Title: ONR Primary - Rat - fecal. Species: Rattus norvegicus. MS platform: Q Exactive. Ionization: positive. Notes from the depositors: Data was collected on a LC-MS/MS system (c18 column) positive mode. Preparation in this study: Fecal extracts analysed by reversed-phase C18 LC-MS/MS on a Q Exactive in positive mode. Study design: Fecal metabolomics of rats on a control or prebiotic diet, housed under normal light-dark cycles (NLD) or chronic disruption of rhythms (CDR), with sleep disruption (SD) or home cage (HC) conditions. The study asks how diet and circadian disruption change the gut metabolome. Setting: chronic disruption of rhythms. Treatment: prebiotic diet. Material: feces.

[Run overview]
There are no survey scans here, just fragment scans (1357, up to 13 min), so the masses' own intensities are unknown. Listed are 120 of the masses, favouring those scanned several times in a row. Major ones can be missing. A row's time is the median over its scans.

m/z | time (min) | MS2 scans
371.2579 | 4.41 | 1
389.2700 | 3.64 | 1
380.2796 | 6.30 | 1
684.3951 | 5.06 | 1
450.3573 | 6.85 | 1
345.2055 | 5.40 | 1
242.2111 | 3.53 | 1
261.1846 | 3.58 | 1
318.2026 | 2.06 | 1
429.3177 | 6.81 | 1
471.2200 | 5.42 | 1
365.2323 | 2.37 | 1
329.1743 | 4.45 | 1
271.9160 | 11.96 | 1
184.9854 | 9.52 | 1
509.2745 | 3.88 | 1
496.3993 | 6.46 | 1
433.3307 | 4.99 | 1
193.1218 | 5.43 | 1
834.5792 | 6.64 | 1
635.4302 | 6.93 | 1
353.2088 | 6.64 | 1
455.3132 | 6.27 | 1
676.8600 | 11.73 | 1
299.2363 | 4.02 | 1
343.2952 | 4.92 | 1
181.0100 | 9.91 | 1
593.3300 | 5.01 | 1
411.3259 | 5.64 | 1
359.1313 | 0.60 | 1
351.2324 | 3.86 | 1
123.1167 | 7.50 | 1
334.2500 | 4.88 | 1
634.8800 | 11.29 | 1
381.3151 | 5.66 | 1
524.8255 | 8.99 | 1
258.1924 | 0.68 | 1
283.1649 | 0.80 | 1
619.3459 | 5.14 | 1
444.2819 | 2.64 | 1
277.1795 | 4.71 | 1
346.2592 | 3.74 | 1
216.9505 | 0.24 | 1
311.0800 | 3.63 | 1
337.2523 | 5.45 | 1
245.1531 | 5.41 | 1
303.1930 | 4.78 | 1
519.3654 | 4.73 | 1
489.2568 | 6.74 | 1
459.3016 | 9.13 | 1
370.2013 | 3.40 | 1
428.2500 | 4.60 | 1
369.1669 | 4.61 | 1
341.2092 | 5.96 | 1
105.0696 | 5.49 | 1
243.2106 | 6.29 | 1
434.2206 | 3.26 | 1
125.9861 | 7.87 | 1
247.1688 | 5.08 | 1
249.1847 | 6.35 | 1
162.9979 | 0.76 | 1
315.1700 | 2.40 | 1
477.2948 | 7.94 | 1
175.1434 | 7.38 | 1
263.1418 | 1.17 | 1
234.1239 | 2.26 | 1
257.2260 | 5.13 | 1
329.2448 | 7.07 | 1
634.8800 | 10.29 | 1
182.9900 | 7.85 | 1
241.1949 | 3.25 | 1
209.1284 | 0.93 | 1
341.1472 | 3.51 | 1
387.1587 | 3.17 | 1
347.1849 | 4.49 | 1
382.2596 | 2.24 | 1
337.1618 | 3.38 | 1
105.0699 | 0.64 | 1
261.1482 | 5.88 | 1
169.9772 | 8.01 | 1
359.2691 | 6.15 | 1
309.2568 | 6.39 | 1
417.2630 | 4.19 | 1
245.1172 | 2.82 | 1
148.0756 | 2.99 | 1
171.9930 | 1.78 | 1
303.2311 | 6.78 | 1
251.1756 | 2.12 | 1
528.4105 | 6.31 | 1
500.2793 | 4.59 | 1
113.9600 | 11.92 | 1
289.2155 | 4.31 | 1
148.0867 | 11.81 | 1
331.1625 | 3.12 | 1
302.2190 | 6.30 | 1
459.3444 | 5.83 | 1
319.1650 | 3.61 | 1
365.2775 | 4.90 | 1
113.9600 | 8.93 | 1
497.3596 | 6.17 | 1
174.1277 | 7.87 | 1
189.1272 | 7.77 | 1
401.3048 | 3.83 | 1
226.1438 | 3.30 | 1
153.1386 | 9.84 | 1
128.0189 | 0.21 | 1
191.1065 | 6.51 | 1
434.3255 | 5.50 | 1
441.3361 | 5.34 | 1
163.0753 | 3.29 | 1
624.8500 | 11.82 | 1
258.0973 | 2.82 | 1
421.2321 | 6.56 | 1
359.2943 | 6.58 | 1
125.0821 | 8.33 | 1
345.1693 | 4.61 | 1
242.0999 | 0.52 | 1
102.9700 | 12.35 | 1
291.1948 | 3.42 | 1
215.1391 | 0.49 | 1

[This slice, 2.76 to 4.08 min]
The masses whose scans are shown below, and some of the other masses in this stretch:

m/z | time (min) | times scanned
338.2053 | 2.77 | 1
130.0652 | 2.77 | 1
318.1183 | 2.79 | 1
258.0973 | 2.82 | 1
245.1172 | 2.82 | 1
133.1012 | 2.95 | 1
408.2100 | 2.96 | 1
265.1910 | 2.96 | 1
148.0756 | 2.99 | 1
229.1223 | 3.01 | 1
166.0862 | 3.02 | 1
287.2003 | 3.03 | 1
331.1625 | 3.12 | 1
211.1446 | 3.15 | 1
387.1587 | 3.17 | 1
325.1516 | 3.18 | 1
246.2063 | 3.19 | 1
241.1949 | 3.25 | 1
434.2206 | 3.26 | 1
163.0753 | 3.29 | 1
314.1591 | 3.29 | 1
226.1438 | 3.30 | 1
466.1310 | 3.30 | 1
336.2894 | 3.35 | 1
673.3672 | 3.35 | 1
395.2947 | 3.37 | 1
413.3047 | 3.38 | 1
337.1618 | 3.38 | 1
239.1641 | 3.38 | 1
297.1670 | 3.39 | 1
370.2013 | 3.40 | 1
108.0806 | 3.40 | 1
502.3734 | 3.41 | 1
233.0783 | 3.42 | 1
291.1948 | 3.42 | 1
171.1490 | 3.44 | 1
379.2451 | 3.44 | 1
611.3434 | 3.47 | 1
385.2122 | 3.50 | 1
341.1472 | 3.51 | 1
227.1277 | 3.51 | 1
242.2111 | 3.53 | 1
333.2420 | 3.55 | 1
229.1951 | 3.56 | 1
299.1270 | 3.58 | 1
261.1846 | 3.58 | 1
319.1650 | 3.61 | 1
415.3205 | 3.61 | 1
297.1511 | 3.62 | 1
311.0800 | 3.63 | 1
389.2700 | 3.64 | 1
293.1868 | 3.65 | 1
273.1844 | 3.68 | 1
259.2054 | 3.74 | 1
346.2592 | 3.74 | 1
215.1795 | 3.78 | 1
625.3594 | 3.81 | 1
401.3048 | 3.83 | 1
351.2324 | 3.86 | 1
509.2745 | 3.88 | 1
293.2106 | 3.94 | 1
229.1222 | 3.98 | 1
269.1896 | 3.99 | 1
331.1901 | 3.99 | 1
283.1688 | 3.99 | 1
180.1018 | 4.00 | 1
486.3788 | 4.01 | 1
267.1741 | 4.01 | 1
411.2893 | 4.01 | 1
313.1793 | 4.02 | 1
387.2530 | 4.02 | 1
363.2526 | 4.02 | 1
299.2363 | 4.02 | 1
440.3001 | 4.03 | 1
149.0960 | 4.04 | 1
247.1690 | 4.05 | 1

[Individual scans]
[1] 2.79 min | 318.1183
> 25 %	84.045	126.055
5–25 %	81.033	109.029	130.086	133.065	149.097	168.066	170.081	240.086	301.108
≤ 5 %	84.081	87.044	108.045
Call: Ion formula probably C13H20NO8+.
Peak assignments: m/z 240.086 C11H14NO5+ (C2H6O3 lost); m/z 170.081 C8H12NO3+; m/z 168.066 C8H10NO3+; m/z 149.097 C10H13O+; m/z 133.065 C9H9O+; m/z 130.086 C6H12NO2+; m/z 126.055 C6H8NO2+; m/z 109.029 C6H5O2+; m/z 108.045 C6H6NO+; m/z 87.044 C4H7O2+; m/z 84.081 C5H10N+; m/z 84.045 C4H6NO+; m/z 81.033 C5H5O+

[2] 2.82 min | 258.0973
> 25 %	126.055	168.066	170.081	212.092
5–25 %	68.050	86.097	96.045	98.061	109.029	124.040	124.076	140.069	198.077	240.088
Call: Composition C11H16NO6+; not identified further.
Peak assignments: m/z 240.088 C11H14NO5+ (H2O lost); m/z 212.092 C10H14NO4+ (CH2O2 lost); m/z 198.077 C9H12NO4+ (C2H4O2 lost); m/z 170.081 C8H12NO3+ (C3H4O3 lost); m/z 168.066 C8H10NO3+ (C3H6O3 lost); m/z 126.055 C6H8NO2+; m/z 124.076 C7H10NO+; m/z 124.040 C6H6NO2+; m/z 109.029 C6H5O2+; m/z 98.061 C5H8NO+; m/z 96.045 C5H6NO+; m/z 86.097 C5H12N+; m/z 68.050 C4H6N+

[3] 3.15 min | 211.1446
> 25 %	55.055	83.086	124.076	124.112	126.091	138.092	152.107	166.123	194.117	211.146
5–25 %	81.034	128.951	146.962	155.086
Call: Losses from the precursor: NH3 to 194.117, CH3NO to 166.123. Formula candidates: C11H19N2O2+, score 0.85. Under C11H19N2O2+: peaks explained: 194.117 C11H16NO2+, 166.123 C10H16NO+, 152.107 C9H14NO+, 138.092 C8H12NO+, 126.091 C7H12NO+, 124.112 C8H14N+, 124.076 C7H10NO+, 83.086 C6H11+, 81.034 C5H5O+, 55.055 C4H7+. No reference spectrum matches.

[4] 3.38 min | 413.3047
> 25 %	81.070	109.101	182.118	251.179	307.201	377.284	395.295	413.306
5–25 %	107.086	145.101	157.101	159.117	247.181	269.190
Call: C27H41O3+; most likely C27H44O5 as [M+H-2H2O]+. No structure assigned. Likely class: Steroids and steroid derivatives.
Peak assignments: m/z 413.306 precursor; m/z 395.295 C27H39O2+ (H2O lost); m/z 377.284 C27H37O+ (2 H2O lost); m/z 269.190 C19H25O+; m/z 251.179 C19H23+; m/z 159.117 C12H15+; m/z 157.101 C12H13+; m/z 145.101 C11H13+; m/z 109.101 C8H13+; m/z 107.086 C8H11+; m/z 81.070 C6H9+

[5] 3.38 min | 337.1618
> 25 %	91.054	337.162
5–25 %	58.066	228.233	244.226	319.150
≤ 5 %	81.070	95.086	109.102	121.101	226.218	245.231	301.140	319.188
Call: Low-mass fragments fit 121.101 C9H13+, 109.102 C8H13+, 95.086 C7H11+, 91.054 C7H7+, 81.070 C6H9+, 58.066 C3H8N+. No confident formula. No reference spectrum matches.

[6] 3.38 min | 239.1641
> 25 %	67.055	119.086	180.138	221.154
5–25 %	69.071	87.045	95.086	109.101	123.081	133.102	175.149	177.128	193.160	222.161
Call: Composition C14H23O3+; not identified further.
Peak assignments: m/z 222.161 C14H22O2+•; m/z 221.154 C14H21O2+ (H2O lost); m/z 193.160 C13H21O+ (CH2O2 lost); m/z 177.128 C12H17O+ (C2H6O2 lost); m/z 175.149 C13H19+ (CH2O2 + H2O lost); m/z 133.102 C10H13+; m/z 123.081 C8H11O+; m/z 119.086 C9H11+; m/z 109.101 C8H13+; m/z 95.086 C7H11+; m/z 87.045 C4H7O2+; m/z 69.071 C5H9+; m/z 67.055 C5H7+

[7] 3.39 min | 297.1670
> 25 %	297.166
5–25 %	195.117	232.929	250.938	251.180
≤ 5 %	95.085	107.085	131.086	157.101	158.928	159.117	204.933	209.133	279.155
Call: Low-mass fragments fit 159.117 C12H15+, 157.101 C12H13+, 131.086 C10H11+, 107.085 C8H11+, 95.085 C7H11+. No confident formula. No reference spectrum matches.

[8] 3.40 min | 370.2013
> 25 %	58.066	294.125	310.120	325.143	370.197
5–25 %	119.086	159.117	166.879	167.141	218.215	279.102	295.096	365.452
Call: Composition C22H28NO4+; not identified further. Likely class: 6,6a-secoaporphines.
Peak assignments: m/z 325.143 C20H21O4+ (C2H7N lost); m/z 310.120 C19H18O4+•; m/z 294.125 C19H18O3+•; m/z 159.117 C12H15+; m/z 119.086 C9H11+; m/z 58.066 C3H8N+
Ranked candidates: 7% COc1cc2ccc3c(CCN(C)C)cc(OC)c(OC)c3c2cc1OC as [M+H]+; 6% N-Methylglaucine, COc1cc2c(cc1OC)-c1c(OC)c(OC)cc3c1C(C2)[N+](C)(C)CC3 as [M]+; 4% O,O'-Dimethylmagnoflorine, COc1ccc2c(c1OC)-c1c(OC)c(OC)cc3c1C(C2)[N+](C)(C)CC3 as [M]+; 83% not listed

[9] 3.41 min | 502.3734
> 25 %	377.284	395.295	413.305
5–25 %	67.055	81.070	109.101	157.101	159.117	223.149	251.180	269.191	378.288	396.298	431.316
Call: C27H52NO7+; most likely C27H48O7 as [M+NH4]+. No structure assigned. Some main peaks are unassigned, so the spectrum may be mixed.

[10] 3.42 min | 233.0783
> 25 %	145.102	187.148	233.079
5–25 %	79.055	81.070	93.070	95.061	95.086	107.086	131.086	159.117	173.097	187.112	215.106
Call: C11H14NaO4+; most likely C11H14O4 as [M+Na]+. No structure assigned.
Peak assignments: m/z 233.079 precursor; m/z 131.086 C10H11+; m/z 107.086 C8H11+; m/z 95.086 C7H11+; m/z 93.070 C7H9+; m/z 81.070 C6H9+; m/z 79.055 C6H7+
Ranked candidates for C11H14O4 [M+Na]+: 13% COc1ccc(CCC(=O)O)cc1OC; 87% not listed

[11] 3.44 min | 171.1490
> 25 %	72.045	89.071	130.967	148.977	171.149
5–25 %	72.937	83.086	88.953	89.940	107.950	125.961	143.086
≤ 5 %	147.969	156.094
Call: Ion formula probably C9H19N2O+.

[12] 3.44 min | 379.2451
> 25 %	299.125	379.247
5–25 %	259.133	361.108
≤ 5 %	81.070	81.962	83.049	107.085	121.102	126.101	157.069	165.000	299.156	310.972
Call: Low-mass fragments fit 121.102 C9H13+, 107.085 C8H11+, 83.049 C5H7O+, 81.070 C6H9+. No confident formula. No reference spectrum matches.

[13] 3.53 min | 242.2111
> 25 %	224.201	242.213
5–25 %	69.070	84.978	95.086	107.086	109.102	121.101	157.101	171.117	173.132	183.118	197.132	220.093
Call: Losses from the precursor: H2O to 224.201. Formula candidates: C14H28NO2+, score 0.94. Top candidate: [M+H]+ of C14H27NO2. Under C14H28NO2+: fragments: 224.201 C14H26NO+, 121.101 C9H13+, 109.102 C8H13+, 107.086 C8H11+, 95.086 C7H11+, 69.070 C5H9+. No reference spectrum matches.

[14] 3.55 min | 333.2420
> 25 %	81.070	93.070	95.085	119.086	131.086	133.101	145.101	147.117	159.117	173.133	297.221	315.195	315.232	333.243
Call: Level 3: related to the [M+H]+ ion of 9-acetyl-17-hydroxy-10,14-dimethyl-20-oxahexacyclo[11.9.0.0<2,10>.0<4,9>.0<14, 19>.0<19,21>]docosane, CC(=O)C12CCCCC1CC1C3CC4OC45CC(O)CCC5(C)C3CCC12C, with -C4H6 (-54.0470 Da). Formula C21H32O3, [M+H]+. The formula is firmer than the structure.
Peak assignments: m/z 333.243 precursor; m/z 315.232 C21H31O2+ (H2O lost); m/z 297.221 C21H29O+ (2 H2O lost); m/z 173.133 C13H17+; m/z 159.117 C12H15+; m/z 147.117 C11H15+; m/z 145.101 C11H13+; m/z 133.101 C10H13+; m/z 131.086 C10H11+; m/z 119.086 C9H11+; m/z 95.085 C7H11+; m/z 93.070 C7H9+; m/z 81.070 C6H9+

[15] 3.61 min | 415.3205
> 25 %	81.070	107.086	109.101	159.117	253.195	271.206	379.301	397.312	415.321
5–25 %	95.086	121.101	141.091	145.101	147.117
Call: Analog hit: 7-Oxocholesterol | CC(C)CCCC(C)C1CCC2C3C(=O)C=C4CC(O)CCC4(C)C3CCC12C | [M+H]+ | delta +13.9793 | +O -H2. Likely C27H42O3, observed as [M+H]+. The formula is firmer than the structure.
Peak assignments: m/z 415.321 precursor; m/z 397.312 C27H41O2+ (H2O lost); m/z 379.301 C27H39O+ (2 H2O lost); m/z 271.206 C19H27O+; m/z 253.195 C19H25+; m/z 159.117 C12H15+; m/z 147.117 C11H15+; m/z 145.101 C11H13+; m/z 121.101 C9H13+; m/z 109.101 C8H13+; m/z 107.086 C8H11+; m/z 95.086 C7H11+; m/z 81.070 C6H9+

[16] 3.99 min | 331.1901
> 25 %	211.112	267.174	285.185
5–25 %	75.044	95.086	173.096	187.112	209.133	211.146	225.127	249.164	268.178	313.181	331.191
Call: [M+H]+ of C20H26O4; a weak lead is 15-Hydroxy-7-oxodehydroabietic acid, CC(C)(O)c1ccc2c(c1)C(=O)CC1C(C)(C(=O)O)CCCC21C or something close to it. Likely class: Prenol lipids.
Peak assignments: m/z 331.191 precursor; m/z 313.181 C20H25O3+ (H2O lost); m/z 285.185 C19H25O2+ (CH2O2 lost); m/z 267.174 C19H23O+ (CH2O2 + H2O lost); m/z 249.164 C19H21+; m/z 225.127 C16H17O+; m/z 211.112 C15H15O+; m/z 209.133 C16H17+; m/z 187.112 C13H15O+; m/z 173.096 C12H13O+; m/z 95.086 C7H11+; m/z 75.044 C3H7O2+
Ranked candidates for C20H26O4 [M+H]+: 25% 15-Hydroxy-7-oxodehydroabietic acid, CC(C)(O)c1ccc2c(c1)C(=O)CC1C(C)(C(=O)O)CCCC21C; 12% C=C(CO)c1ccc2c(c1)C(O)CC1C(C)(C(=O)O)CCCC21C; 63% not listed

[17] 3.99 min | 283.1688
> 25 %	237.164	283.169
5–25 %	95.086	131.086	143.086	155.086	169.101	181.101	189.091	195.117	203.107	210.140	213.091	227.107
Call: Composition C19H23O2+; not identified further.
Peak assignments: m/z 283.169 precursor; m/z 237.164 C18H21+ (CH2O2 lost); m/z 227.107 C15H15O2+ (C4H8 lost); m/z 213.091 C14H13O2+ (C5H10 lost); m/z 210.140 C16H18+•; m/z 203.107 C13H15O2+ (C6H8 lost); m/z 195.117 C15H15+ (C4H8O2 lost); m/z 189.091 C12H13O2+ (C7H10 lost); m/z 181.101 C14H13+; m/z 169.101 C13H13+; m/z 155.086 C12H11+; m/z 143.086 C11H11+; m/z 131.086 C10H11+; m/z 95.086 C7H11+

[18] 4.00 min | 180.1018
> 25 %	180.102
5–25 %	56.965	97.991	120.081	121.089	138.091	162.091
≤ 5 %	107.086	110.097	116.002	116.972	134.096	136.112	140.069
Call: Composition C10H14NO2+; not identified further.
Peak assignments: m/z 180.102 precursor; m/z 162.091 C10H12NO+ (H2O lost); m/z 138.091 C8H12NO+ (C2H2O lost); m/z 136.112 C9H14N+ (CO2 lost); m/z 134.096 C9H12N+ (CH2O2 lost); m/z 121.089 C8H11N+•; m/z 120.081 C8H10N+ (C2H4O2 lost); m/z 110.097 C7H12N+ (C3H2O2 lost); m/z 107.086 C8H11+ (C2H3NO2 lost)

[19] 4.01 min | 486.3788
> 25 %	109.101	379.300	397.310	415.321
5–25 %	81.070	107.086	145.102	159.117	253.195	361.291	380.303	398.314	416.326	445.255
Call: C27H52NO6+; most likely C27H48O6 as [M+NH4]+. No structure assigned. Likely class: Steroids and steroid derivatives.
Peak assignments: m/z 415.321 C27H43O3+; m/z 397.310 C27H41O2+; m/z 253.195 C19H25+; m/z 159.117 C12H15+; m/z 145.102 C11H13+; m/z 109.101 C8H13+; m/z 107.086 C8H11+; m/z 81.070 C6H9+

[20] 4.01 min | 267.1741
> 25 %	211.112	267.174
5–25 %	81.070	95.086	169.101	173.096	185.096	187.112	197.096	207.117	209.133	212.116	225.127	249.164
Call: Composition C19H23O+; not identified further.
Peak assignments: m/z 267.174 precursor; m/z 249.164 C19H21+ (H2O lost); m/z 225.127 C16H17O+ (C3H6 lost); m/z 211.112 C15H15O+ (C4H8 lost); m/z 209.133 C16H17+ (C3H6O lost); m/z 207.117 C16H15+ (C3H8O lost); m/z 197.096 C14H13O+ (C5H10 lost); m/z 187.112 C13H15O+ (C6H8 lost); m/z 185.096 C13H13O+ (C6H10 lost); m/z 173.096 C12H13O+ (C7H10 lost); m/z 169.101 C13H13+ (C6H10O lost); m/z 95.086 C7H11+; m/z 81.070 C6H9+

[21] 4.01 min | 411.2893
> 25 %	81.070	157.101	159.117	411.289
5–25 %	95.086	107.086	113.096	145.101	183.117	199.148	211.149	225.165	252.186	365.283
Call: Composition C27H39O3+; not identified further.
Peak assignments: m/z 411.289 precursor; m/z 365.283 C26H37O+ (CH2O2 lost); m/z 211.149 C16H19+; m/z 199.148 C15H19+; m/z 183.117 C14H15+; m/z 159.117 C12H15+; m/z 157.101 C12H13+; m/z 145.101 C11H13+; m/z 113.096 C7H13O+; m/z 107.086 C8H11+; m/z 95.086 C7H11+; m/z 81.070 C6H9+

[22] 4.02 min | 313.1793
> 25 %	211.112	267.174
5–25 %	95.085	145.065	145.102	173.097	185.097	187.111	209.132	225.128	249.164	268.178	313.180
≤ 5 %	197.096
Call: Elutes with scan 16, and together they fit one molecule, C20H26O4, as [M+H]+ there and [M+H-H2O]+ here. That would make the ion C20H25O3+.
Peak assignments: m/z 313.180 precursor; m/z 267.174 C19H23O+ (CH2O2 lost); m/z 249.164 C19H21+ (CH2O2 + H2O lost); m/z 225.128 C16H17O+ (C4H8O2 lost); m/z 211.112 C15H15O+; m/z 209.132 C16H17+; m/z 197.096 C14H13O+; m/z 185.097 C13H13O+; m/z 145.102 C11H13+; m/z 145.065 C10H9O+; m/z 95.085 C7H11+

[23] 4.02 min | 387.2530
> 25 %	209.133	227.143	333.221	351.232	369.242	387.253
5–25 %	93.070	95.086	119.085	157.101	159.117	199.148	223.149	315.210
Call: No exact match. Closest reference: 3alpha,6beta,7beta,12alpha-Tetrahydroxy-5beta-cholan-24-oic Acid, CC(CCC(=O)O)C1CCC2C3C(O)C(O)C4CC(O)CCC4(C)C3CC(O)C12C ([M+H-2H2O]+ 389.2686), shifted by -2.0157 (-H2). Ion formula C24H35O4+. The scaffold is a hypothesis.
Peak assignments: m/z 387.253 precursor; m/z 369.242 C24H33O3+ (H2O lost); m/z 351.232 C24H31O2+ (2 H2O lost); m/z 333.221 C24H29O+ (3 H2O lost); m/z 315.210 C24H27+; m/z 227.143 C16H19O+; m/z 223.149 C17H19+; m/z 209.133 C16H17+; m/z 199.148 C15H19+; m/z 159.117 C12H15+; m/z 157.101 C12H13+; m/z 119.085 C9H11+; m/z 95.086 C7H11+; m/z 93.070 C7H9+

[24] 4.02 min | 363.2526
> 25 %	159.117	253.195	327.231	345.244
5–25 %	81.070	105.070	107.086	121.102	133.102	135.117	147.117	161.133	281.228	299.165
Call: C22H35O4+; most likely C22H34O4 as [M+H]+. No structure assigned.
Peak assignments: m/z 345.244 C22H33O3+ (H2O lost); m/z 327.231 C22H31O2+ (2 H2O lost); m/z 281.228 C21H29+; m/z 253.195 C19H25+; m/z 161.133 C12H17+; m/z 159.117 C12H15+; m/z 147.117 C11H15+; m/z 135.117 C10H15+; m/z 133.102 C10H13+; m/z 121.102 C9H13+; m/z 107.086 C8H11+; m/z 105.070 C8H9+; m/z 81.070 C6H9+
Ranked candidates: 12% Dinorhyocholic acid, CC(C(=O)O)C1CCC2C3C(O)C(O)C4CC(O)CCC4(C)C3CCC12C as [M+H-H2O]+; 9% CC1C(=O)OC2CC3C4CCC5CC(O)C(O)CC5(C)C4CCC3(C)C21 as [M+H]+; 8% CC(C(=O)O)C1CCC2C3CCC4CC(O)CCC4(C)C3C(=O)CC12C as [M+H]+; 7% Dinoravicholic acid, CC(C(=O)O)C1C(O)CC2C3C(O)CC4CC(O)CCC4(C)C3CCC21C as [M+H-H2O]+; 64% not listed

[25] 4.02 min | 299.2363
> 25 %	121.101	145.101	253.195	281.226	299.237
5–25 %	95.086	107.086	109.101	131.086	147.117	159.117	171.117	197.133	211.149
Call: Composition C21H31O+; not identified further.
Peak assignments: m/z 299.237 precursor; m/z 281.226 C21H29+ (H2O lost); m/z 253.195 C19H25+ (C2H6O lost); m/z 211.149 C16H19+ (C5H12O lost); m/z 197.133 C15H17+; m/z 171.117 C13H15+; m/z 159.117 C12H15+; m/z 147.117 C11H15+; m/z 145.101 C11H13+; m/z 131.086 C10H11+; m/z 121.101 C9H13+; m/z 109.101 C8H13+; m/z 107.086 C8H11+; m/z 95.086 C7H11+

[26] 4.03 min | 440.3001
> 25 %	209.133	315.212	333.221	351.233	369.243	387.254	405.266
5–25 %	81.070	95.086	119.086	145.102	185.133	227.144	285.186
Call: C24H42NO6+; most likely C24H38O6 as [M+NH4]+. No structure assigned.
Peak assignments: m/z 387.254 C24H35O4+ (2 H2O + NH3 lost); m/z 369.243 C24H33O3+; m/z 351.233 C24H31O2+; m/z 227.144 C16H19O+; m/z 209.133 C16H17+; m/z 185.133 C14H17+; m/z 145.102 C11H13+; m/z 119.086 C9H11+; m/z 95.086 C7H11+; m/z 81.070 C6H9+
Ranked candidates for C24H38O6 [M+NH4]+: 15% CC(CCC(=O)O)C1CCC2C3C(=O)C(O)C4CC(O)CCC4(C)C3CC(O)C12C; 3% CC(CCC(=O)O)C1CCC2C3C(O)CC4CC(=O)C(O)CC4(C)C3CC(O)C12C; 82% not listed

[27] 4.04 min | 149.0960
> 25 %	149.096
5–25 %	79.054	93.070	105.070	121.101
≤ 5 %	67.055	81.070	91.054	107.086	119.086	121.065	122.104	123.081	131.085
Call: Composition C10H13O+; not identified further.
Peak assignments: m/z 149.096 precursor; m/z 131.085 C10H11+ (H2O lost); m/z 123.081 C8H11O+ (C2H2 lost); m/z 121.101 C9H13+ (CO lost); m/z 121.065 C8H9O+ (C2H4 lost); m/z 119.086 C9H11+ (CH2O lost); m/z 107.086 C8H11+ (C2H2O lost); m/z 105.070 C8H9+ (C2H4O lost); m/z 93.070 C7H9+ (C3H4O lost); m/z 91.054 C7H7+ (C3H6O lost); m/z 79.054 C6H7+ (C4H6O lost)

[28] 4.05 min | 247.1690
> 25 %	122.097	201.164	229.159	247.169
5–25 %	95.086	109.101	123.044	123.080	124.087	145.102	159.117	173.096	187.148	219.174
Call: Composition C16H23O2+; not identified further.
Peak assignments: m/z 247.169 precursor; m/z 229.159 C16H21O+ (H2O lost); m/z 219.174 C15H23O+ (CO lost); m/z 201.164 C15H21+ (CH2O2 lost); m/z 187.148 C14H19+ (C2H4O2 lost); m/z 173.096 C12H13O+ (C4H10O lost); m/z 159.117 C12H15+ (C4H8O2 lost); m/z 145.102 C11H13+; m/z 123.080 C8H11O+; m/z 123.044 C7H7O2+; m/z 109.101 C8H13+; m/z 95.086 C7H11+

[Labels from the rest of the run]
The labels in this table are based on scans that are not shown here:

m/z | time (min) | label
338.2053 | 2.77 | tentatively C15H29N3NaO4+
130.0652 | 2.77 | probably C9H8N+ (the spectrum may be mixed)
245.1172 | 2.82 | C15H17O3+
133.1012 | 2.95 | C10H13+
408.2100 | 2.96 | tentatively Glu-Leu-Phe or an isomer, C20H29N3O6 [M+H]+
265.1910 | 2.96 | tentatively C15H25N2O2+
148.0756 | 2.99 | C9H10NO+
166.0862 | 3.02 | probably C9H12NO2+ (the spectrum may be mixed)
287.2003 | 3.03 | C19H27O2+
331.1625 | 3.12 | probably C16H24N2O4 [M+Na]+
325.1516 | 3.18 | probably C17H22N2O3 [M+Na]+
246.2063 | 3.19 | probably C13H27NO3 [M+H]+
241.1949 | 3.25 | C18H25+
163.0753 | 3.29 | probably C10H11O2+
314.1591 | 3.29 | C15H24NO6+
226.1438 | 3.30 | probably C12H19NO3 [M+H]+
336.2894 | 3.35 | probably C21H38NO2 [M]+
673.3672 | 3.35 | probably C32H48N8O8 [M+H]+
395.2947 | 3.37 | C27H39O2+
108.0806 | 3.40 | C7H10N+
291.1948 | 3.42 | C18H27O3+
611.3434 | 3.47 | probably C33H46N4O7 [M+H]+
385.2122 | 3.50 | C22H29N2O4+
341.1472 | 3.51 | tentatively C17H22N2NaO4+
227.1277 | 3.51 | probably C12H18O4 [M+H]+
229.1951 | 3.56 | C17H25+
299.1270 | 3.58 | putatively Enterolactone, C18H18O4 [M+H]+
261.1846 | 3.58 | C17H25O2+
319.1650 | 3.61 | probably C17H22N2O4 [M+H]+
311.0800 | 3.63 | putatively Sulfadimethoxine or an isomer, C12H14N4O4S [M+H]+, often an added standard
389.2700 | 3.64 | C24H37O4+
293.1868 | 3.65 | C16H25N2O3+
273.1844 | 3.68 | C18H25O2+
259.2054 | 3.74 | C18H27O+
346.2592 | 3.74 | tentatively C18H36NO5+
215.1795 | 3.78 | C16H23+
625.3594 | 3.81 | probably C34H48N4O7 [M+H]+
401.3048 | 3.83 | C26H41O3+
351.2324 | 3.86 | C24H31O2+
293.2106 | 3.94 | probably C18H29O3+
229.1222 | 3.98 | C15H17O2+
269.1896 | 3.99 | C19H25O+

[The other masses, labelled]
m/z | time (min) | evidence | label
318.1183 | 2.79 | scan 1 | tentatively C13H20NO8+
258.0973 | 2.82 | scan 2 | C11H16NO6+
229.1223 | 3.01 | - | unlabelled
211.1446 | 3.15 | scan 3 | unlabelled
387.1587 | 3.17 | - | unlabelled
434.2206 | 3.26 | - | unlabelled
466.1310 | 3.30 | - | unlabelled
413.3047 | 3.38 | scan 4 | probably C27H44O5 [M+H-2H2O]+
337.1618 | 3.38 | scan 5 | unlabelled
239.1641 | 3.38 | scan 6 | C14H23O3+
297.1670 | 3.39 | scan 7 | unlabelled
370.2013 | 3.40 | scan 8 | C22H28NO4+
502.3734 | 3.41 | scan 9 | probably C27H48O7 [M+NH4]+ (the spectrum may be mixed)
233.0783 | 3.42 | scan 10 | probably C11H14O4 [M+Na]+
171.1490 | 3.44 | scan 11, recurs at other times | tentatively C9H19N2O+ (perhaps background, or a peak's tail)
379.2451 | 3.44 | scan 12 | unlabelled
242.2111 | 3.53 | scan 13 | unlabelled
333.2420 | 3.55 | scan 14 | probably C21H32O3 [M+H]+
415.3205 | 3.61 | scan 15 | probably C27H42O3 [M+H]+
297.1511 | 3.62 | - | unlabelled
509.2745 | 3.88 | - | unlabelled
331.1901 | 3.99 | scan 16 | tentatively 15-Hydroxy-7-oxodehydroabietic acid or an isomer, C20H26O4 [M+H]+
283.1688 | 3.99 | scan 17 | C19H23O2+
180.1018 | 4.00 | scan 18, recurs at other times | C10H14NO2+ (perhaps background, or a peak's tail)
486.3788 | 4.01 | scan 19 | probably C27H48O6 [M+NH4]+
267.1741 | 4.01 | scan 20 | C19H23O+
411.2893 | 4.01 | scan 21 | C27H39O3+
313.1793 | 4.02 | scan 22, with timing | probably [M+H-H2O]+ of the molecule that gives 331.1901 (tentatively 15-Hydroxy-7-oxodehydroabietic acid or an isomer)
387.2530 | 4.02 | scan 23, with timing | probably [M+H-2H2O]+ of the molecule that gives 440.3001 (C24H38O6)
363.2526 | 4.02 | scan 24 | probably C22H34O4 [M+H]+
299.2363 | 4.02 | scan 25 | C21H31O+
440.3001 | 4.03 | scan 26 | probably C24H38O6 [M+NH4]+
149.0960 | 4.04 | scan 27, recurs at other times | C10H13O+ (perhaps background, or a peak's tail)
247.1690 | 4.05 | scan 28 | C16H23O2+

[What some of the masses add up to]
- At 3.99 min, 2 masses probably come from one molecule, tentatively 15-Hydroxy-7-oxodehydroabietic acid or an isomer (C20H26O4): 331.1901 [M+H]+ and 313.1793 [M+H-H2O]+.
- At 4.03 min, 2 masses probably come from one molecule, C24H38O6: 440.3001 [M+NH4]+ and 387.2530 [M+H-2H2O]+.